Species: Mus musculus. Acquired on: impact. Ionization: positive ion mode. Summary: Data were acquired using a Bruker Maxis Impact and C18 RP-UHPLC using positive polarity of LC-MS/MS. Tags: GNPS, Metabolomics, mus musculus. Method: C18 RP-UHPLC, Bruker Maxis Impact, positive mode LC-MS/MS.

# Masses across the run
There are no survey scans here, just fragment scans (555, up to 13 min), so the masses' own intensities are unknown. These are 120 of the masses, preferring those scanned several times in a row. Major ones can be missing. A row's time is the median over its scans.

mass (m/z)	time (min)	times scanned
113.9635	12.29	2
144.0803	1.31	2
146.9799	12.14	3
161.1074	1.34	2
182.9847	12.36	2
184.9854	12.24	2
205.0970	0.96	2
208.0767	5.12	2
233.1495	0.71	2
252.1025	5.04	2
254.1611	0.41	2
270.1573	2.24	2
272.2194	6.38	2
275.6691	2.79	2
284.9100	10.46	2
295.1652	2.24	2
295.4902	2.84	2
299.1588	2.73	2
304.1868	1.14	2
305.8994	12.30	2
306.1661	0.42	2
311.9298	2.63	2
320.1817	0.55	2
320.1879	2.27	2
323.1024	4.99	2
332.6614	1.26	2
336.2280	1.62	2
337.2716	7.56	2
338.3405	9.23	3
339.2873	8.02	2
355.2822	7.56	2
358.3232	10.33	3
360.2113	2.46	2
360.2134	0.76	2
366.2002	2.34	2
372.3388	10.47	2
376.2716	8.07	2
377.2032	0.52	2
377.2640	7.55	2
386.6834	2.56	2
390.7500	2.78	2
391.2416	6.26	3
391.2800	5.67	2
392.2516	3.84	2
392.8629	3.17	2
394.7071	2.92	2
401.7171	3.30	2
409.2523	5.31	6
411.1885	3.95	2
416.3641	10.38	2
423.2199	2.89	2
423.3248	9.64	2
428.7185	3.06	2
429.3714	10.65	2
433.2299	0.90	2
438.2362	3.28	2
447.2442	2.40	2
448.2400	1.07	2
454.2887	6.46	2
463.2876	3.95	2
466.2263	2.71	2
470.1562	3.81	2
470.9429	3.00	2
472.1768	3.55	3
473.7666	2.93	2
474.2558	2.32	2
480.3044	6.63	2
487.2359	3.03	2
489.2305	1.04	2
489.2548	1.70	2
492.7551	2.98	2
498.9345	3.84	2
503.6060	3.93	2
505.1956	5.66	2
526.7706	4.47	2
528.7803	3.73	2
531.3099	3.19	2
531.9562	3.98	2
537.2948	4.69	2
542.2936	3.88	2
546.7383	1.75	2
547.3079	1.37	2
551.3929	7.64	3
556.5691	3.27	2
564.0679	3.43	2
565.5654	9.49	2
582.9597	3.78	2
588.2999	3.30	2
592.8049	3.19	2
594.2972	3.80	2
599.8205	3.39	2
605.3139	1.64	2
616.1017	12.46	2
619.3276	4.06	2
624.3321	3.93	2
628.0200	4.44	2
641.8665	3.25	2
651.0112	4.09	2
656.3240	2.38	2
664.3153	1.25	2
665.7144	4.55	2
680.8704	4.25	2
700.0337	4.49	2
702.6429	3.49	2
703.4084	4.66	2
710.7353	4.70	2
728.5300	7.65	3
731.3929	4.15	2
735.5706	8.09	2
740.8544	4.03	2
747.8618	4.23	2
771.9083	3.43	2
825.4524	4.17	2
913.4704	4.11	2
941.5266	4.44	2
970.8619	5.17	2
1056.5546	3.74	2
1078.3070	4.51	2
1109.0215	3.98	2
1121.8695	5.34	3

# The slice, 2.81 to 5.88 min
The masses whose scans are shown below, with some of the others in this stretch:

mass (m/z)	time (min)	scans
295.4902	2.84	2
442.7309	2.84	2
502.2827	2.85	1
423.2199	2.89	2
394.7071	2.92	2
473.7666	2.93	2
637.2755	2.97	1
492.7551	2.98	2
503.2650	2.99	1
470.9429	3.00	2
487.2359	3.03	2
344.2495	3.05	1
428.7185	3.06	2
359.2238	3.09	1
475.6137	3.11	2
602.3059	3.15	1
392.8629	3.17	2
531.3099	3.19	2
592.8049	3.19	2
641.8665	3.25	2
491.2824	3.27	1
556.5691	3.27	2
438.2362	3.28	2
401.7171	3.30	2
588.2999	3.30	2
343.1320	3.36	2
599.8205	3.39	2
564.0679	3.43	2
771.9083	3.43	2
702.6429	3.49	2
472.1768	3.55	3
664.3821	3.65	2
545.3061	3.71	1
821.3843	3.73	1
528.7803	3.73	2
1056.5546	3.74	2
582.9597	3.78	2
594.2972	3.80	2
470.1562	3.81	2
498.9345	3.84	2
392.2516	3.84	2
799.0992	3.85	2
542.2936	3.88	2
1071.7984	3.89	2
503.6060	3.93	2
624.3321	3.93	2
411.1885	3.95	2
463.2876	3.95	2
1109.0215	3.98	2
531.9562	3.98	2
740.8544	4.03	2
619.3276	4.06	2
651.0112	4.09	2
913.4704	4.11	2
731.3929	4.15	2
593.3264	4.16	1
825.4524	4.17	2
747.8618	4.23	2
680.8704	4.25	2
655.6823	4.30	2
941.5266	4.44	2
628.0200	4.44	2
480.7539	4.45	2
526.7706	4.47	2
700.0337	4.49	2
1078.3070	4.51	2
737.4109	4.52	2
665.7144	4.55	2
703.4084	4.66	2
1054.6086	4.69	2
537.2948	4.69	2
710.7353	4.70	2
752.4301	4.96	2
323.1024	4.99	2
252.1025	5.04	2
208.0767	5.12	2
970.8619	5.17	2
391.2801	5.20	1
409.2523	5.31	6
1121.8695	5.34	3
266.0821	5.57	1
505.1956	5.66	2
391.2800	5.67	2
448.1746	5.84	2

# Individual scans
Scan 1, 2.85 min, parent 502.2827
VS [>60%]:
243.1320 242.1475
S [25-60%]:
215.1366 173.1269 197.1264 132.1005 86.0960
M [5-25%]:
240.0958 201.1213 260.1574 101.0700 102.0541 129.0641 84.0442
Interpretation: Best ion formula, uncertain: C22H40N5O8+. This scan alone may not settle the call. (p = 0.63).
Peak assignments: m/z 84.0442 C4H6NO+; m/z 86.0960 C5H12N+; m/z 101.0700 C4H9N2O+; m/z 102.0541 C4H8NO2+; m/z 129.0641 C5H9N2O2+; m/z 132.1005 C6H14NO2+; m/z 173.1269 C8H17N2O2+; m/z 197.1264 C10H17N2O2+; m/z 201.1213 C9H17N2O3+; m/z 240.0958 C10H14N3O4+; m/z 243.1320 C11H19N2O4+; m/z 260.1574 C11H22N3O4+

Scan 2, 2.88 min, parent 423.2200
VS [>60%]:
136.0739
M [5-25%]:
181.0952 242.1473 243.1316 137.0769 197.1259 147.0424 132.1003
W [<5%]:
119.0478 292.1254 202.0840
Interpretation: Tentatively Tyr-Gln-Leu, CC(C)CC(NC(=O)C(CCC(N)=O)NC(=O)C(N)Cc1ccc(O)cc1)C(=O)O or a related isomer (C20H30N4O6, [M+H]+). This scan alone may not settle the call. (p = 0.51).
Peak assignments: m/z 119.0478 C8H7O+; m/z 132.1003 C6H14NO2+; m/z 136.0739 C8H10NO+; m/z 147.0424 C9H7O2+; m/z 181.0952 C9H13N2O2+; m/z 197.1259 C10H17N2O2+; m/z 242.1473 C11H20N3O3+; m/z 292.1254 C14H18N3O4+
Chance of each structure for C20H30N4O6 [M+H]+: Tyr-Gln-Leu, CC(C)CC(NC(=O)C(CCC(N)=O)NC(=O)C(N)Cc1ccc(O)cc1)C(=O)O: 0.28; Tyr-Gln-Ile, CCC(C)C(NC(=O)C(CCC(N)=O)NC(=O)C(N)Cc1ccc(O)cc1)C(=O)O: 0.09; something else: 0.63

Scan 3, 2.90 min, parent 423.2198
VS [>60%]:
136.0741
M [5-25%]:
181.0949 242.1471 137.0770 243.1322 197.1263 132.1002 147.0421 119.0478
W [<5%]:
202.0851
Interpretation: Tentatively Tyr-Gln-Leu, CC(C)CC(NC(=O)C(CCC(N)=O)NC(=O)C(N)Cc1ccc(O)cc1)C(=O)O or a related isomer (C20H30N4O6, [M+H]+). This scan alone may not settle the call. (p = 0.51).
Peak assignments: m/z 119.0478 C8H7O+; m/z 132.1002 C6H14NO2+; m/z 136.0741 C8H10NO+; m/z 181.0949 C9H13N2O2+; m/z 197.1263 C10H17N2O2+; m/z 202.0851 C12H12NO2+; m/z 242.1471 C11H20N3O3+; m/z 243.1322 C11H19N2O4+
Chance of each structure for C20H30N4O6 [M+H]+: Tyr-Gln-Leu, CC(C)CC(NC(=O)C(CCC(N)=O)NC(=O)C(N)Cc1ccc(O)cc1)C(=O)O: 0.28; Tyr-Gln-Ile, CCC(C)C(NC(=O)C(CCC(N)=O)NC(=O)C(N)Cc1ccc(O)cc1)C(=O)O: 0.09; something else: 0.63

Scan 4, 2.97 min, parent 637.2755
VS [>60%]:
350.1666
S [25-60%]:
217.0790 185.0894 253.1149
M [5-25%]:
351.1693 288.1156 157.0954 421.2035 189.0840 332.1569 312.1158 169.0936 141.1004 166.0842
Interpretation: Likely formula C28H40N6O11 ([M+H]+, ion C28H41N6O11+). (p = 0.86). Likely class: Polypeptides. This scan alone may not settle the call.
Peak assignments: m/z 157.0954 C7H13N2O2+

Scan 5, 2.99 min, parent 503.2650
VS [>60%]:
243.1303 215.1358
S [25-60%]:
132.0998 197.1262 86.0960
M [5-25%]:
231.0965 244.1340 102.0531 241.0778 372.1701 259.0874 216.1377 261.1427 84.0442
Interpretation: Tentatively CC(C)CC(N)C(=O)NC(CCC(=O)O)C(=O)NC(CCC(=O)O)C(=O)NC(CC(C)C)C(=O)O or a related isomer (C22H38N4O9, [M+H]+). This scan alone may not settle the call. (p = 0.50).
Peak assignments: m/z 84.0442 C4H6NO+; m/z 86.0960 C5H12N+; m/z 197.1262 C10H17N2O2+; m/z 215.1358 C10H19N2O3+; m/z 231.0965 C9H15N2O5+; m/z 241.0778 C5H13N4O7+; m/z 261.1427 C11H21N2O5+
Chance of each structure for C22H38N4O9 [M+H]+: CC(C)CC(N)C(=O)NC(CCC(=O)O)C(=O)NC(CCC(=O)O)C(=O)NC(CC(C)C)C(=O)O: 0.27; something else: 0.73

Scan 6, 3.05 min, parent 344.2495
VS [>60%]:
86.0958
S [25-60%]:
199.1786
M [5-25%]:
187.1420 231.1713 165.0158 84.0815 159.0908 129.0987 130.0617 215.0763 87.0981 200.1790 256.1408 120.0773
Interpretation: Tentatively Leu-Ile-Val, CCC(C)C(NC(=O)C(N)CC(C)C)C(=O)NC(C(=O)O)C(C)C or a related isomer (C17H33N3O4, [M+H]+). (p = 0.51).
Peak assignments: m/z 84.0815 C5H10N+; m/z 86.0958 C5H12N+; m/z 120.0773 C3H10N3O2+; m/z 159.0908 C10H11N2+; m/z 187.1420 C9H19N2O2+; m/z 199.1786 C11H23N2O+

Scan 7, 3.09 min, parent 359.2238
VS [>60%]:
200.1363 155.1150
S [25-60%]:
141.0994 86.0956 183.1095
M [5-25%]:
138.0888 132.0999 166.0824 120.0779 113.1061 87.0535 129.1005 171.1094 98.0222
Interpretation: Likely formula C16H30N4O5 ([M+H]+, ion C16H31N4O5+). This scan alone may not settle the call. (p = 0.80).
Peak assignments: m/z 86.0956 C5H12N+; m/z 87.0535 C3H7N2O+; m/z 98.0222 C4H4NO2+; m/z 113.1061 C6H13N2+; m/z 129.1005 C6H13N2O+; m/z 166.0824 C4H12N3O4+; m/z 183.1095 C4H15N4O4+; m/z 200.1363 C9H18N3O2+

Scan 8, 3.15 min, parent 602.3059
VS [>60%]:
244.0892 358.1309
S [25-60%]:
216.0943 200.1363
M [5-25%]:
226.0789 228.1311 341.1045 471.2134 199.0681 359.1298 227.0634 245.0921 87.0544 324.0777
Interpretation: Likely formula C25H43N7O10 ([M+H]+, ion C25H44N7O10+). This scan alone may not settle the call. (p = 0.73).
Peak assignments: m/z 87.0544 C3H7N2O+; m/z 471.2134 C19H31N6O8+
Chance of each structure for C25H43N7O10 [M+H]+: CC(C)CC(NC(=O)C(CC(C)C)NC(=O)C(CC(N)=O)NC(=O)C(CCC(=O)O)NC(=O)C(N)CC(N)=O)C(=O)O: 0.13; something else: 0.87

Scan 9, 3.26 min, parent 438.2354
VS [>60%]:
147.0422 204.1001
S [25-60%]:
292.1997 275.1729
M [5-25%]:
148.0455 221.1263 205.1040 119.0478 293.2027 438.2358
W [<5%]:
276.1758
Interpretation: [M+H]+ of C25H31N3O4, probably Dicoumaroyl Spermidine, O=C(C=Cc1ccc(O)cc1)NCCCCNCCCNC(=O)C=Cc1ccc(O)cc1. (p = 0.74).
Peak assignments: m/z 119.0478 C8H7O+; m/z 147.0422 C9H7O2+ coumaroyl acylium; m/z 204.1001 C12H14NO2+; m/z 221.1263 C12H17N2O2+; m/z 275.1729 C16H23N2O2+; m/z 292.1997 C16H26N3O2+; m/z 438.2358 C25H32N3O4+ precursor
Chance of each structure for C25H31N3O4 [M+H]+: Dicoumaroyl Spermidine, O=C(C=Cc1ccc(O)cc1)NCCCCNCCCNC(=O)C=Cc1ccc(O)cc1: 0.74; O=C1CC(c2ccc(O)cc2)NCCCN(C(=O)C=Cc2ccc(O)cc2)CCCCN1: 0.07; something else: 0.19

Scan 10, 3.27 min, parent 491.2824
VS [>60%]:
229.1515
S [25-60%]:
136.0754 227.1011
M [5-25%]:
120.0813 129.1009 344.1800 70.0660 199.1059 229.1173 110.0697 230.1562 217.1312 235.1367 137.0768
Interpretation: Likely formula C25H38N4O6 ([M+H]+, ion C25H39N4O6+). This scan alone may not settle the call. (p = 0.84).
Peak assignments: m/z 70.0660 C4H8N+; m/z 110.0697 C5H8N3+; m/z 120.0813 C8H10N+; m/z 129.1009 C6H13N2O+; m/z 136.0754 C8H10NO+; m/z 199.1059 C9H15N2O3+; m/z 217.1312 C13H17N2O+; m/z 227.1011 C10H15N2O4+; m/z 229.1173 C10H17N2O4+; m/z 229.1515 C11H21N2O3+; m/z 235.1367 C8H19N4O4+
Chance of each structure for C25H38N4O6 [M+H]+: tyrosyl-l-valyl-l-prolyl-l-leucine, CC(C)CC(NC(=O)C1CCCN1C(=O)C(NC(=O)C(N)Cc1ccc(O)cc1)C(C)C)C(=O)O: 0.12; CCC(C)C(NC(=O)C1CCCN1C(=O)C(NC(=O)C(N)Cc1ccc(O)cc1)C(C)C)C(=O)O (in silico): 0.03; something else: 0.85

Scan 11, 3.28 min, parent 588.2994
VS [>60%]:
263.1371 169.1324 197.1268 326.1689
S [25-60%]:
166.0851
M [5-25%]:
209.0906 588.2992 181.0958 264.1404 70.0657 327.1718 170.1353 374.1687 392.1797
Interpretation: Tentatively CC(C)C(NC(=O)C1CCCN1)C(=O)NC(CCC(=O)O)C(=O)N1CCCC1C(=O)NC(Cc1ccccc1)C(=O)O or a related isomer (C29H41N5O8, [M+H]+). (p = 0.70). Likely class: Polypeptides. This scan alone may not settle the call.
Peak assignments: m/z 70.0657 C4H8N+; m/z 166.0851 C9H12NO2+; m/z 169.1324 C9H17N2O+; m/z 181.0958 C9H13N2O2+; m/z 197.1268 C10H17N2O2+; m/z 209.0906 C10H13N2O3+; m/z 263.1371 C14H19N2O3+; m/z 588.2992 C29H42N5O8+ precursor

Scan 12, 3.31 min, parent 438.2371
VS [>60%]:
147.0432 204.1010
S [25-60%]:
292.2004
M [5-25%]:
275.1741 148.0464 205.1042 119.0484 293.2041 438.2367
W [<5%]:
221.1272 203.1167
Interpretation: [M+H]+ of C25H31N3O4, probably Dicoumaroyl Spermidine, O=C(C=Cc1ccc(O)cc1)NCCCCNCCCNC(=O)C=Cc1ccc(O)cc1. (p = 0.74).
Peak assignments: m/z 119.0484 C8H7O+; m/z 147.0432 C9H7O2+ coumaroyl acylium; m/z 203.1167 C12H15N2O+; m/z 204.1010 C12H14NO2+; m/z 221.1272 C12H17N2O2+; m/z 275.1741 C16H23N2O2+; m/z 292.2004 C16H26N3O2+; m/z 438.2367 C25H32N3O4+ precursor
Chance of each structure for C25H31N3O4 [M+H]+: Dicoumaroyl Spermidine, O=C(C=Cc1ccc(O)cc1)NCCCCNCCCNC(=O)C=Cc1ccc(O)cc1: 0.74; O=C1CC(c2ccc(O)cc2)NCCCN(C(=O)C=Cc2ccc(O)cc2)CCCCN1: 0.07; something else: 0.19

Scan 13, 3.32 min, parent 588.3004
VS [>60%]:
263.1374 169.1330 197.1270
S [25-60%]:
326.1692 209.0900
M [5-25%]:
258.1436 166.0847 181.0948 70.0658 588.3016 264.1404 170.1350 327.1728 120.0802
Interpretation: Tentatively CC(C)C(NC(=O)C1CCCN1)C(=O)NC(CCC(=O)O)C(=O)N1CCCC1C(=O)NC(Cc1ccccc1)C(=O)O or a related isomer (C29H41N5O8, [M+H]+). This scan alone may not settle the call. (p = 0.67).
Peak assignments: m/z 70.0658 C4H8N+; m/z 120.0802 C8H10N+; m/z 166.0847 C9H12NO2+; m/z 169.1330 C9H17N2O+; m/z 197.1270 C10H17N2O2+; m/z 209.0900 C10H13N2O3+; m/z 258.1436 C11H20N3O4+; m/z 263.1374 C14H19N2O3+; m/z 588.3016 C29H42N5O8+ precursor

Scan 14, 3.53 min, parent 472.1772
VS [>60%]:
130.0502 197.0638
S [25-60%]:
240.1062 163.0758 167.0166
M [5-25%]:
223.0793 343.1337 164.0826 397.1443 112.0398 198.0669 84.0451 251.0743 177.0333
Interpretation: Tentatively CC(C)(C)c1cc(O)c(SCC(NC(=O)CCC(N)C(=O)O)C(=O)NCC(=O)O)cc1O or a related isomer (C20H29N3O8S, [M+H]+). (p = 0.51).
Peak assignments: m/z 84.0451 C4H6NO+; m/z 112.0398 C5H6NO2+; m/z 130.0502 C5H8NO3+; m/z 163.0758 C10H11O2+; m/z 397.1443 C18H25N2O6S+
Chance of each structure for C20H29N3O8S [M+H]+: CC(C)(C)c1cc(O)c(SCC(NC(=O)CCC(N)C(=O)O)C(=O)NCC(=O)O)cc1O: 0.12; something else: 0.88

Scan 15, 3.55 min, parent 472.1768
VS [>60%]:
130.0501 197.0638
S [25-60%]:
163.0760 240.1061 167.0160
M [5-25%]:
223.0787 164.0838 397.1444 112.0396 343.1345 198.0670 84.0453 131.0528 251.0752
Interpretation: Tentatively CC(C)(C)c1cc(O)c(SCC(NC(=O)CCC(N)C(=O)O)C(=O)NCC(=O)O)cc1O or a related isomer (C20H29N3O8S, [M+H]+). (p = 0.51).
Peak assignments: m/z 84.0453 C4H6NO+; m/z 112.0396 C5H6NO2+; m/z 130.0501 C5H8NO3+; m/z 164.0838 C5H14N3OS+; m/z 397.1444 C18H25N2O6S+
Chance of each structure for C20H29N3O8S [M+H]+: CC(C)(C)c1cc(O)c(SCC(NC(=O)CCC(N)C(=O)O)C(=O)NCC(=O)O)cc1O: 0.12; something else: 0.88

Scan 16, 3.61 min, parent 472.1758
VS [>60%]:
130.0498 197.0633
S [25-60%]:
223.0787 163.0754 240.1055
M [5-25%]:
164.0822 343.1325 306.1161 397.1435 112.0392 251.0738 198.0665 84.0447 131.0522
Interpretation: Tentatively CC(C)(C)c1cc(O)c(SCC(NC(=O)CCC(N)C(=O)O)C(=O)NCC(=O)O)cc1O or a related isomer (C20H29N3O8S, [M+H]+). (p = 0.51). Likely class: Carboxylic acids and derivatives.
Peak assignments: m/z 84.0447 C4H6NO+; m/z 112.0392 C5H6NO2+; m/z 130.0498 C5H8NO3+; m/z 163.0754 C10H11O2+; m/z 164.0822 C8H10N3O+; m/z 343.1325 C15H23N2O5S+; m/z 397.1435 C18H25N2O6S+
Chance of each structure for C20H29N3O8S [M+H]+: CC(C)(C)c1cc(O)c(SCC(NC(=O)CCC(N)C(=O)O)C(=O)NCC(=O)O)cc1O: 0.12; something else: 0.88

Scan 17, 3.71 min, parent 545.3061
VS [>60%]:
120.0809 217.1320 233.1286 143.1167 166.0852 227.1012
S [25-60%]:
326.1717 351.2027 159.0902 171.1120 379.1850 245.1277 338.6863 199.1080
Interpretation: Likely formula C27H40N6O6 ([M+H]+, ion C27H41N6O6+). This scan alone may not settle the call. (p = 0.77).
Peak assignments: m/z 120.0809 C8H10N+; m/z 143.1167 C7H15N2O+; m/z 159.0902 C10H11N2+; m/z 166.0852 C9H12NO2+; m/z 171.1120 C8H15N2O2+; m/z 199.1080 C9H15N2O3+; m/z 217.1320 C13H17N2O+; m/z 245.1277 C14H17N2O2+
Chance of each structure for C27H40N6O6 [M+H]+: CC(C)CC(NC(=O)C(NC(=O)C(CCC(N)=O)NC(=O)C(N)Cc1c[nH]c2ccccc12)C(C)C)C(=O)O (in silico): 0.09; CCC(C)C(NC(=O)C(NC(=O)C(CCC(N)=O)NC(=O)C(N)Cc1c[nH]c2ccccc12)C(C)C)C(=O)O (in silico): 0.05; something else: 0.86

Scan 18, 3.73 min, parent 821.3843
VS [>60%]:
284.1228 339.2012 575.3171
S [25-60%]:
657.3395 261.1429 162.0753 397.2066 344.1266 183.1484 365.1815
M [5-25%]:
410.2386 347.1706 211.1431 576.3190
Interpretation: Likely formula C37H56N8O11S ([M+H]+, ion C37H57N8O11S+). This scan alone may not settle the call. (p = 0.82).
Peak assignments: m/z 183.1484 C10H19N2O+
Chance of each structure for C37H56N8O11S [M+H]+: CCC(C)C(NC(=O)C1CCCN1C(=O)C(CCSC)NC(=O)C(N)CC(=O)O)C(=O)NC(CCC(N)=O)C(=O)NC(C)C(=O)NC(Cc1ccccc1)C(=O)O: 0.17; CCC(C)C(NC(=O)C1CCCN1C(=O)C(CC(=O)O)NC(=O)C(N)CCSC)C(=O)NC(CCC(N)=O)C(=O)NC(C)C(=O)NC(Cc1ccccc1)C(=O)O (in silico): 0.05; something else: 0.78

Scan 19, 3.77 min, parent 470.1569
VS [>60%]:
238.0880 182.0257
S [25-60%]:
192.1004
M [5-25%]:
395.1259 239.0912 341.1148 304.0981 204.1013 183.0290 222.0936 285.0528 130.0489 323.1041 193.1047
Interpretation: Likely formula C20H27N3O8S ([M+H]+, ion C20H28N3O8S+). (p = 0.78).
Peak assignments: m/z 130.0489 C5H8NO3+; m/z 182.0257 C8H8NO2S+; m/z 192.1004 C11H14NO2+; m/z 204.1013 C12H14NO2+; m/z 238.0880 C12H16NO2S+; m/z 285.0528 C11H13N2O5S+; m/z 341.1148 C15H21N2O5S+; m/z 395.1259 C18H23N2O6S+

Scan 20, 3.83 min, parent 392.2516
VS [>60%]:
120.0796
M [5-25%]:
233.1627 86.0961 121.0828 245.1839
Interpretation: Likely formula C21H33N3O4 ([M+H]+, ion C21H34N3O4+). This scan alone may not settle the call. (p = 0.81).
Peak assignments: m/z 86.0961 C5H12N+; m/z 120.0796 C8H10N+; m/z 233.1627 C14H21N2O+; m/z 245.1839 C12H25N2O3+
Chance of each structure for C21H33N3O4 [M+H]+: Phe-Ile-Ile, CCC(C)C(NC(=O)C(NC(=O)C(N)Cc1ccccc1)C(C)CC)C(=O)O: 0.05; Phe-Leu-Ile, CCC(C)C(NC(=O)C(CC(C)C)NC(=O)C(N)Cc1ccccc1)C(=O)O: 0.03; Ile-Phe-Ile, CCC(C)C(N)C(=O)NC(Cc1ccccc1)C(=O)NC(C(=O)O)C(C)CC: 0.03; something else: 0.89

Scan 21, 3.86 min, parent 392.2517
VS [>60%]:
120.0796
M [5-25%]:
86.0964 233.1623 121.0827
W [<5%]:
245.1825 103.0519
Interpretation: Likely formula C21H33N3O4 ([M+H]+, ion C21H34N3O4+). This scan alone may not settle the call. (p = 0.75).
Peak assignments: m/z 86.0964 C5H12N+; m/z 103.0519 C8H7+; m/z 120.0796 C8H10N+; m/z 233.1623 C14H21N2O+; m/z 245.1825 C12H25N2O3+
Chance of each structure for C21H33N3O4 [M+H]+: Phe-Ile-Ile, CCC(C)C(NC(=O)C(NC(=O)C(N)Cc1ccccc1)C(C)CC)C(=O)O: 0.05; Phe-Leu-Ile, CCC(C)C(NC(=O)C(CC(C)C)NC(=O)C(N)Cc1ccccc1)C(=O)O: 0.03; Ile-Phe-Ile, CCC(C)C(N)C(=O)NC(Cc1ccccc1)C(=O)NC(C(=O)O)C(C)CC: 0.03; something else: 0.89

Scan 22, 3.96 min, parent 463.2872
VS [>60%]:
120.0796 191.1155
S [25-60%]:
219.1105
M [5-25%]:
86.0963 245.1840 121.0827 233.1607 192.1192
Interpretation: Ion formula C24H39N4O5+; adduct and structure open. This scan alone may not settle the call. (p = 0.93).
Peak assignments: m/z 86.0963 C5H12N+; m/z 120.0796 C8H10N+; m/z 191.1155 C11H15N2O+; m/z 219.1105 C12H15N2O2+; m/z 233.1607 C9H21N4O3+; m/z 245.1840 C12H25N2O3+

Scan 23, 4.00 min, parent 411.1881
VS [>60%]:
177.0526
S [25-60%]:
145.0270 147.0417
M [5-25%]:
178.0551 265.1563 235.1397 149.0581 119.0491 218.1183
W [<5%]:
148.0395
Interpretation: [M+H]+ of C23H26N2O5, probably COc1cc(C=CC(=O)NCCCCNC(=O)C=Cc2ccc(O)cc2)ccc1O. (p = 0.72). Likely class: Cinnamic acids and derivatives.
Peak assignments: m/z 119.0491 C8H7O+; m/z 145.0270 C9H5O2+; m/z 147.0417 C9H7O2+ coumaroyl acylium; m/z 148.0395 C8H6NO2+; m/z 149.0581 C9H9O2+; m/z 177.0526 C10H9O3+ feruloyl acylium; m/z 218.1183 C13H16NO2+
Chance of each structure for C23H26N2O5 [M+H]+: COc1cc(C=CC(=O)NCCCCNC(=O)C=Cc2ccc(O)cc2)ccc1O: 0.72; Coumaroyl feruloylputrescine, COc1cc(C=CC(=O)N(CCCCN)C(=O)C=Cc2ccc(O)cc2)ccc1O: 0.04; something else: 0.24

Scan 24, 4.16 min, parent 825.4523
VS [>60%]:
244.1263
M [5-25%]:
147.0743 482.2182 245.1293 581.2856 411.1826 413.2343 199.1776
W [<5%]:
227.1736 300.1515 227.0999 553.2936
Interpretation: Tentatively Davunetide, CCC(C)C(NC(=O)C(CO)NC(=O)C(NC(=O)C1CCCN1C(=O)C(C)NC(=O)C(N)CC(N)=O)C(C)C)C(=O)N1CCCC1C(=O)NC(CCC(N)=O)C(=O)O or a related isomer (C36H60N10O12, [M+H]+). (p = 0.68)

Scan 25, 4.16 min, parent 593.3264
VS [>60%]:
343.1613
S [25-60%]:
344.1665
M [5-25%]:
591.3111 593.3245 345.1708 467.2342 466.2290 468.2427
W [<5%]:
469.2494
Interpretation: Best ion formula, uncertain: C33H45N4O6+. This scan alone may not settle the call. (p = 0.77).
Peak assignments: m/z 466.2290 C26H32N3O5+; m/z 467.2342 C30H31N2O3+; m/z 468.2427 C26H34N3O5+; m/z 469.2494 C30H33N2O3+; m/z 593.3245 C33H45N4O6+ precursor
Chance of each structure for C33H44N4O6 [M+H]+: CCC1=C(C)C(=O)NC1CC1=NC(=Cc2[nH]c(CC3NC(=O)C(CC)C3C)c(C)c2CCC(=O)O)C(CCC(=O)O)=C1C (in silico): 0.09; CCC=C(C)C(Cc1[nH]c(C=C2N=C(CC3NC(=O)C(C)=C3CC)C(C)=C2CCC(=O)O)c(CCC(=O)O)c1C)NC=O: 0.03; something else: 0.88

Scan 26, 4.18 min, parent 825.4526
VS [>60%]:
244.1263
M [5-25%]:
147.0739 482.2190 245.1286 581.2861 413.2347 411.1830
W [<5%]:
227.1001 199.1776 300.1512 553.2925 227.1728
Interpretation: Tentatively Davunetide, CCC(C)C(NC(=O)C(CO)NC(=O)C(NC(=O)C1CCCN1C(=O)C(C)NC(=O)C(N)CC(N)=O)C(C)C)C(=O)N1CCCC1C(=O)NC(CCC(N)=O)C(=O)O or a related isomer (C36H60N10O12, [M+H]+). (p = 0.68)

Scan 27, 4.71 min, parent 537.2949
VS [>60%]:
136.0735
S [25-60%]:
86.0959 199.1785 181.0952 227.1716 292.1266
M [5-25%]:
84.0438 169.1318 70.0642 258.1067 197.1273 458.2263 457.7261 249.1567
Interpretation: Best ion formula, uncertain: C26H46N2NaO6S+. This ion alone may not settle the call. (p = 0.68).
Peak assignments: m/z 70.0642 C4H8N+; m/z 84.0438 C4H6NO+; m/z 86.0959 C5H12N+; m/z 199.1785 C11H23N2O+; m/z 227.1716 C10H24N2NaO2+

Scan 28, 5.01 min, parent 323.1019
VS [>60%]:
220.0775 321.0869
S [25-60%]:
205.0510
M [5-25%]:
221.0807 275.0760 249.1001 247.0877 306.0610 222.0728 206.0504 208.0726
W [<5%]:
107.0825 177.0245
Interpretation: Likely formula C15H18N2O4S ([M+H]+, ion C15H19N2O4S+). This scan alone may not settle the call. (p = 0.72).
Peak assignments: m/z 107.0825 C3H11N2O2+; m/z 220.0775 C12H14NOS+; m/z 222.0728 C11H12NO4+; m/z 247.0877 C13H15N2OS+

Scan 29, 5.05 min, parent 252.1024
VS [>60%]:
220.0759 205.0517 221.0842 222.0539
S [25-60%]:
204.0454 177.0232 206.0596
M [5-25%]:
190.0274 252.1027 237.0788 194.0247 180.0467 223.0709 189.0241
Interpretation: Likely metal adduct ion. (p = 0.63)

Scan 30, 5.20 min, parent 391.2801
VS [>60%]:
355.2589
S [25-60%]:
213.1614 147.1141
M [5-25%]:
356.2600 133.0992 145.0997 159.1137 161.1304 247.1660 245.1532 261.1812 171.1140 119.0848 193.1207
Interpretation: Likely cholic acid, CC(CCC(=O)O)C1CCC2C3C(O)CC4CC(O)CCC4(C)C3CC(O)C12C or a close isomer (C24H40O5, [M+H-H2O]+). (p = 0.74). Likely class: Steroids and steroid derivatives.
Peak assignments: m/z 119.0848 C9H11+; m/z 133.0992 C10H13+; m/z 145.0997 C11H13+; m/z 161.1304 C12H17+; m/z 171.1140 C13H15+; m/z 193.1207 C12H17O2+; m/z 213.1614 C16H21+; m/z 245.1532 C16H21O2+; m/z 247.1660 C16H23O2+; m/z 261.1812 C17H25O2+; m/z 355.2589 C24H35O2+
Chance of each structure: cholic acid, CC(CCC(=O)O)C1CCC2C3C(O)CC4CC(O)CCC4(C)C3CC(O)C12C as [M+H-H2O]+: 0.35; CC(CCC(=O)O)C1CCC2C3CCC4CC(O)CCC4(C)C34OC4CC12C as [M+H]+: 0.04; 3beta-Hydroxy-11-oxo-5beta-cholan-24-oic Acid, CC(CCC(=O)O)C1CCC2C3CCC4CC(O)CCC4(C)C3C(=O)CC12C as [M+H]+: 0.04; CC(CCC(=O)O)C1CCC2C3C(O)CC4CC(O)CCC4(C)C3C(O)CC12C as [M+H-H2O]+: 0.04; 3alpha,12alpha,15alpha-Trihydroxy-5beta-cholan-24-oic Acid, CC(CCC(=O)O)C1CC(O)C2C3CCC4CC(O)CCC4(C)C3CC(O)C12C as [M+H-H2O]+: 0.04; something else: 0.49

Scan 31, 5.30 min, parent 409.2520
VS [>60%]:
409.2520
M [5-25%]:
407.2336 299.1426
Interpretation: Best ion formula, uncertain: C23H37O6+. This scan alone may not settle the call.

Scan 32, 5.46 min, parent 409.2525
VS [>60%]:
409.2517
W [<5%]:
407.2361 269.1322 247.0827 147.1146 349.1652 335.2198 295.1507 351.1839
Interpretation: Best ion formula, uncertain: C23H37O6+. This scan alone may not settle the call.

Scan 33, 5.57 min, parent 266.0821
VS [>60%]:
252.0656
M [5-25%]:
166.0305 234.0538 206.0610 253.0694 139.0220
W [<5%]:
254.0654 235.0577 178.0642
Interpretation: Likely formula C13H15NO3S ([M+H]+, ion C13H16NO3S+). (p = 0.82).
Peak assignments: m/z 139.0220 C7H7OS+; m/z 166.0305 C8H8NOS+; m/z 178.0642 C13H8N+; m/z 206.0610 C11H12NOS+; m/z 252.0656 C12H14NO3S+

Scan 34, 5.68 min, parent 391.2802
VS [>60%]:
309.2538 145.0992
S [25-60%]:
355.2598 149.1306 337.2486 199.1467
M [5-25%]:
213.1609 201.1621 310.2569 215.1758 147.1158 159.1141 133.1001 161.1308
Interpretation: Likely formula C24H38O4 ([M+H]+, ion C24H39O4+). (p = 0.85). Likely class: Steroids and steroid derivatives. This scan alone may not settle the call.
Peak assignments: m/z 133.1001 C10H13+; m/z 145.0992 C11H13+; m/z 147.1158 C11H15+; m/z 149.1306 C11H17+; m/z 161.1308 C12H17+; m/z 199.1467 C15H19+; m/z 201.1621 C15H21+; m/z 213.1609 C16H21+; m/z 309.2538 C23H33+; m/z 337.2486 C24H33O+; m/z 355.2598 C24H35O2+

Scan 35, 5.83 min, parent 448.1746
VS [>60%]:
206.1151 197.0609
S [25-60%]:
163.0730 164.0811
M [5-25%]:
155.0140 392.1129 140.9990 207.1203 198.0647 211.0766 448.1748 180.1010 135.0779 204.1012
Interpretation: Best ion formula, uncertain: C23H30NO6S+. This scan alone may not settle the call. (p = 0.68).
Peak assignments: m/z 135.0779 C9H11O+; m/z 140.9990 C6H5O2S+; m/z 155.0140 C7H7O2S+; m/z 163.0730 C10H11O2+; m/z 180.1010 C10H14NO2+; m/z 204.1012 C12H14NO2+; m/z 206.1151 C12H16NO2+; m/z 392.1129 C19H22NO6S+; m/z 448.1748 C23H30NO6S+ precursor

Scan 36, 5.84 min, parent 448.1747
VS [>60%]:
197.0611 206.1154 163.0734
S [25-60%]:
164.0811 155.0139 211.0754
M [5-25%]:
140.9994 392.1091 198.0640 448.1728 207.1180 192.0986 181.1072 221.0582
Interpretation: Best ion formula, uncertain: C23H30NO6S+. This scan alone may not settle the call. (p = 0.72).
Peak assignments: m/z 140.9994 C6H5O2S+; m/z 163.0734 C10H11O2+; m/z 181.1072 C7H17O5+; m/z 206.1154 C12H16NO2+; m/z 221.0582 C15H9O2+; m/z 448.1728 C23H30NO6S+ precursor

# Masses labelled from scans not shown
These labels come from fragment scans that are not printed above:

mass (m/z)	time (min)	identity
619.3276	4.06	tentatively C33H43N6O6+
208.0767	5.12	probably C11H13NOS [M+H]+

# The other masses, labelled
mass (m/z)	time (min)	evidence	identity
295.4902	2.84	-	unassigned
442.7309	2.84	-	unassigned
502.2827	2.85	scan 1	tentatively C22H40N5O8+
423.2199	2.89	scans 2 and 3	tentatively Tyr-Gln-Leu or an isomer, C20H30N4O6 [M+H]+
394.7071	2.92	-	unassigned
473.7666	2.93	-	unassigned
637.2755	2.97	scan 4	probably C28H40N6O11 [M+H]+
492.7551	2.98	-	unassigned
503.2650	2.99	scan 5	tentatively CC(C)CC(N)C(=O)NC(CCC(=O)O)C(=O)NC(CCC(=O)O)C(=O)NC(CC(C)C)C(=O)O or an isomer, C22H38N4O9 [M+H]+
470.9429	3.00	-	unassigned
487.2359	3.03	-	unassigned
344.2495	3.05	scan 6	tentatively Leu-Ile-Val or an isomer, C17H33N3O4 [M+H]+
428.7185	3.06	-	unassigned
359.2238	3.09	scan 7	probably C16H30N4O5 [M+H]+
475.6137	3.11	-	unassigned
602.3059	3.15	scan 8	probably C25H43N7O10 [M+H]+
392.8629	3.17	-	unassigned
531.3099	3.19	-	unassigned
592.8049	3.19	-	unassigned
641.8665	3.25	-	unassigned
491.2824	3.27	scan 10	probably C25H38N4O6 [M+H]+
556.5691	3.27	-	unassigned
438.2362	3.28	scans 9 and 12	likely Dicoumaroyl Spermidine, C25H31N3O4 [M+H]+
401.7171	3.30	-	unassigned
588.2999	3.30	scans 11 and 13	tentatively CC(C)C(NC(=O)C1CCCN1)C(=O)NC(CCC(=O)O)C(=O)N1CCCC1C(=O)NC(Cc1ccccc1)C(=O)O or an isomer, C29H41N5O8 [M+H]+
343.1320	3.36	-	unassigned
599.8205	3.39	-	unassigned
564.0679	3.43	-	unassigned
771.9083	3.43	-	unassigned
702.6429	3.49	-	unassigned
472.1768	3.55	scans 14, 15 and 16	tentatively CC(C)(C)c1cc(O)c(SCC(NC(=O)CCC(N)C(=O)O)C(=O)NCC(=O)O)cc1O or an isomer, C20H29N3O8S [M+H]+
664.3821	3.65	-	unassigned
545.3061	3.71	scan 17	probably C27H40N6O6 [M+H]+
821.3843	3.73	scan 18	probably C37H56N8O11S [M+H]+
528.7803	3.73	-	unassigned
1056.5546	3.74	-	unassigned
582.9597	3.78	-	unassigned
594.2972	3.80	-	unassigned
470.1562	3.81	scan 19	probably C20H27N3O8S [M+H]+
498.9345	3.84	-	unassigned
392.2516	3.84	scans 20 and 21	probably C21H33N3O4 [M+H]+
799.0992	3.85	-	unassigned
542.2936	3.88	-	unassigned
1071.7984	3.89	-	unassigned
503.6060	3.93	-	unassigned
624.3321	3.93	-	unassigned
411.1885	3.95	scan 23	likely COc1cc(C=CC(=O)NCCCCNC(=O)C=Cc2ccc(O)cc2)ccc1O, C23H26N2O5 [M+H]+
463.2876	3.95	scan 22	probably C24H39N4O5+
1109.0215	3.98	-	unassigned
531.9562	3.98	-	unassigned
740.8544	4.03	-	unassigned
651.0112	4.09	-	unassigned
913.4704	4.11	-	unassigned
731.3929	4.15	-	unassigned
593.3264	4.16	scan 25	tentatively C33H45N4O6+
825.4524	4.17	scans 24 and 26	tentatively Davunetide or an isomer, C36H60N10O12 [M+H]+
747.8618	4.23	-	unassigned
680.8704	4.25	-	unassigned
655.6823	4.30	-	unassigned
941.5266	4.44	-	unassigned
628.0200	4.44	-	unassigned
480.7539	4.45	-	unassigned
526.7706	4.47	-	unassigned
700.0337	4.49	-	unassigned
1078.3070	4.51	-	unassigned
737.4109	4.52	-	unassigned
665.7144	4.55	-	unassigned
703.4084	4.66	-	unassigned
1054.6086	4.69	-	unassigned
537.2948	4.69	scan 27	tentatively C26H46N2NaO6S+
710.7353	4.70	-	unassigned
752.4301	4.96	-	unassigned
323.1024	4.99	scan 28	probably C15H18N2O4S [M+H]+
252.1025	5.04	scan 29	probably a metal adduct ion
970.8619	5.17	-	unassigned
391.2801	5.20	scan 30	likely cholic acid or an isomer, C24H40O5 [M+H-H2O]+
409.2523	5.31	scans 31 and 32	tentatively C23H37O6+
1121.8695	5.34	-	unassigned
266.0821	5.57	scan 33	probably C13H15NO3S [M+H]+
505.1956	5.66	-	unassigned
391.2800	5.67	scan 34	probably C24H38O4 [M+H]+
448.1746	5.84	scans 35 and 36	tentatively C23H30NO6S+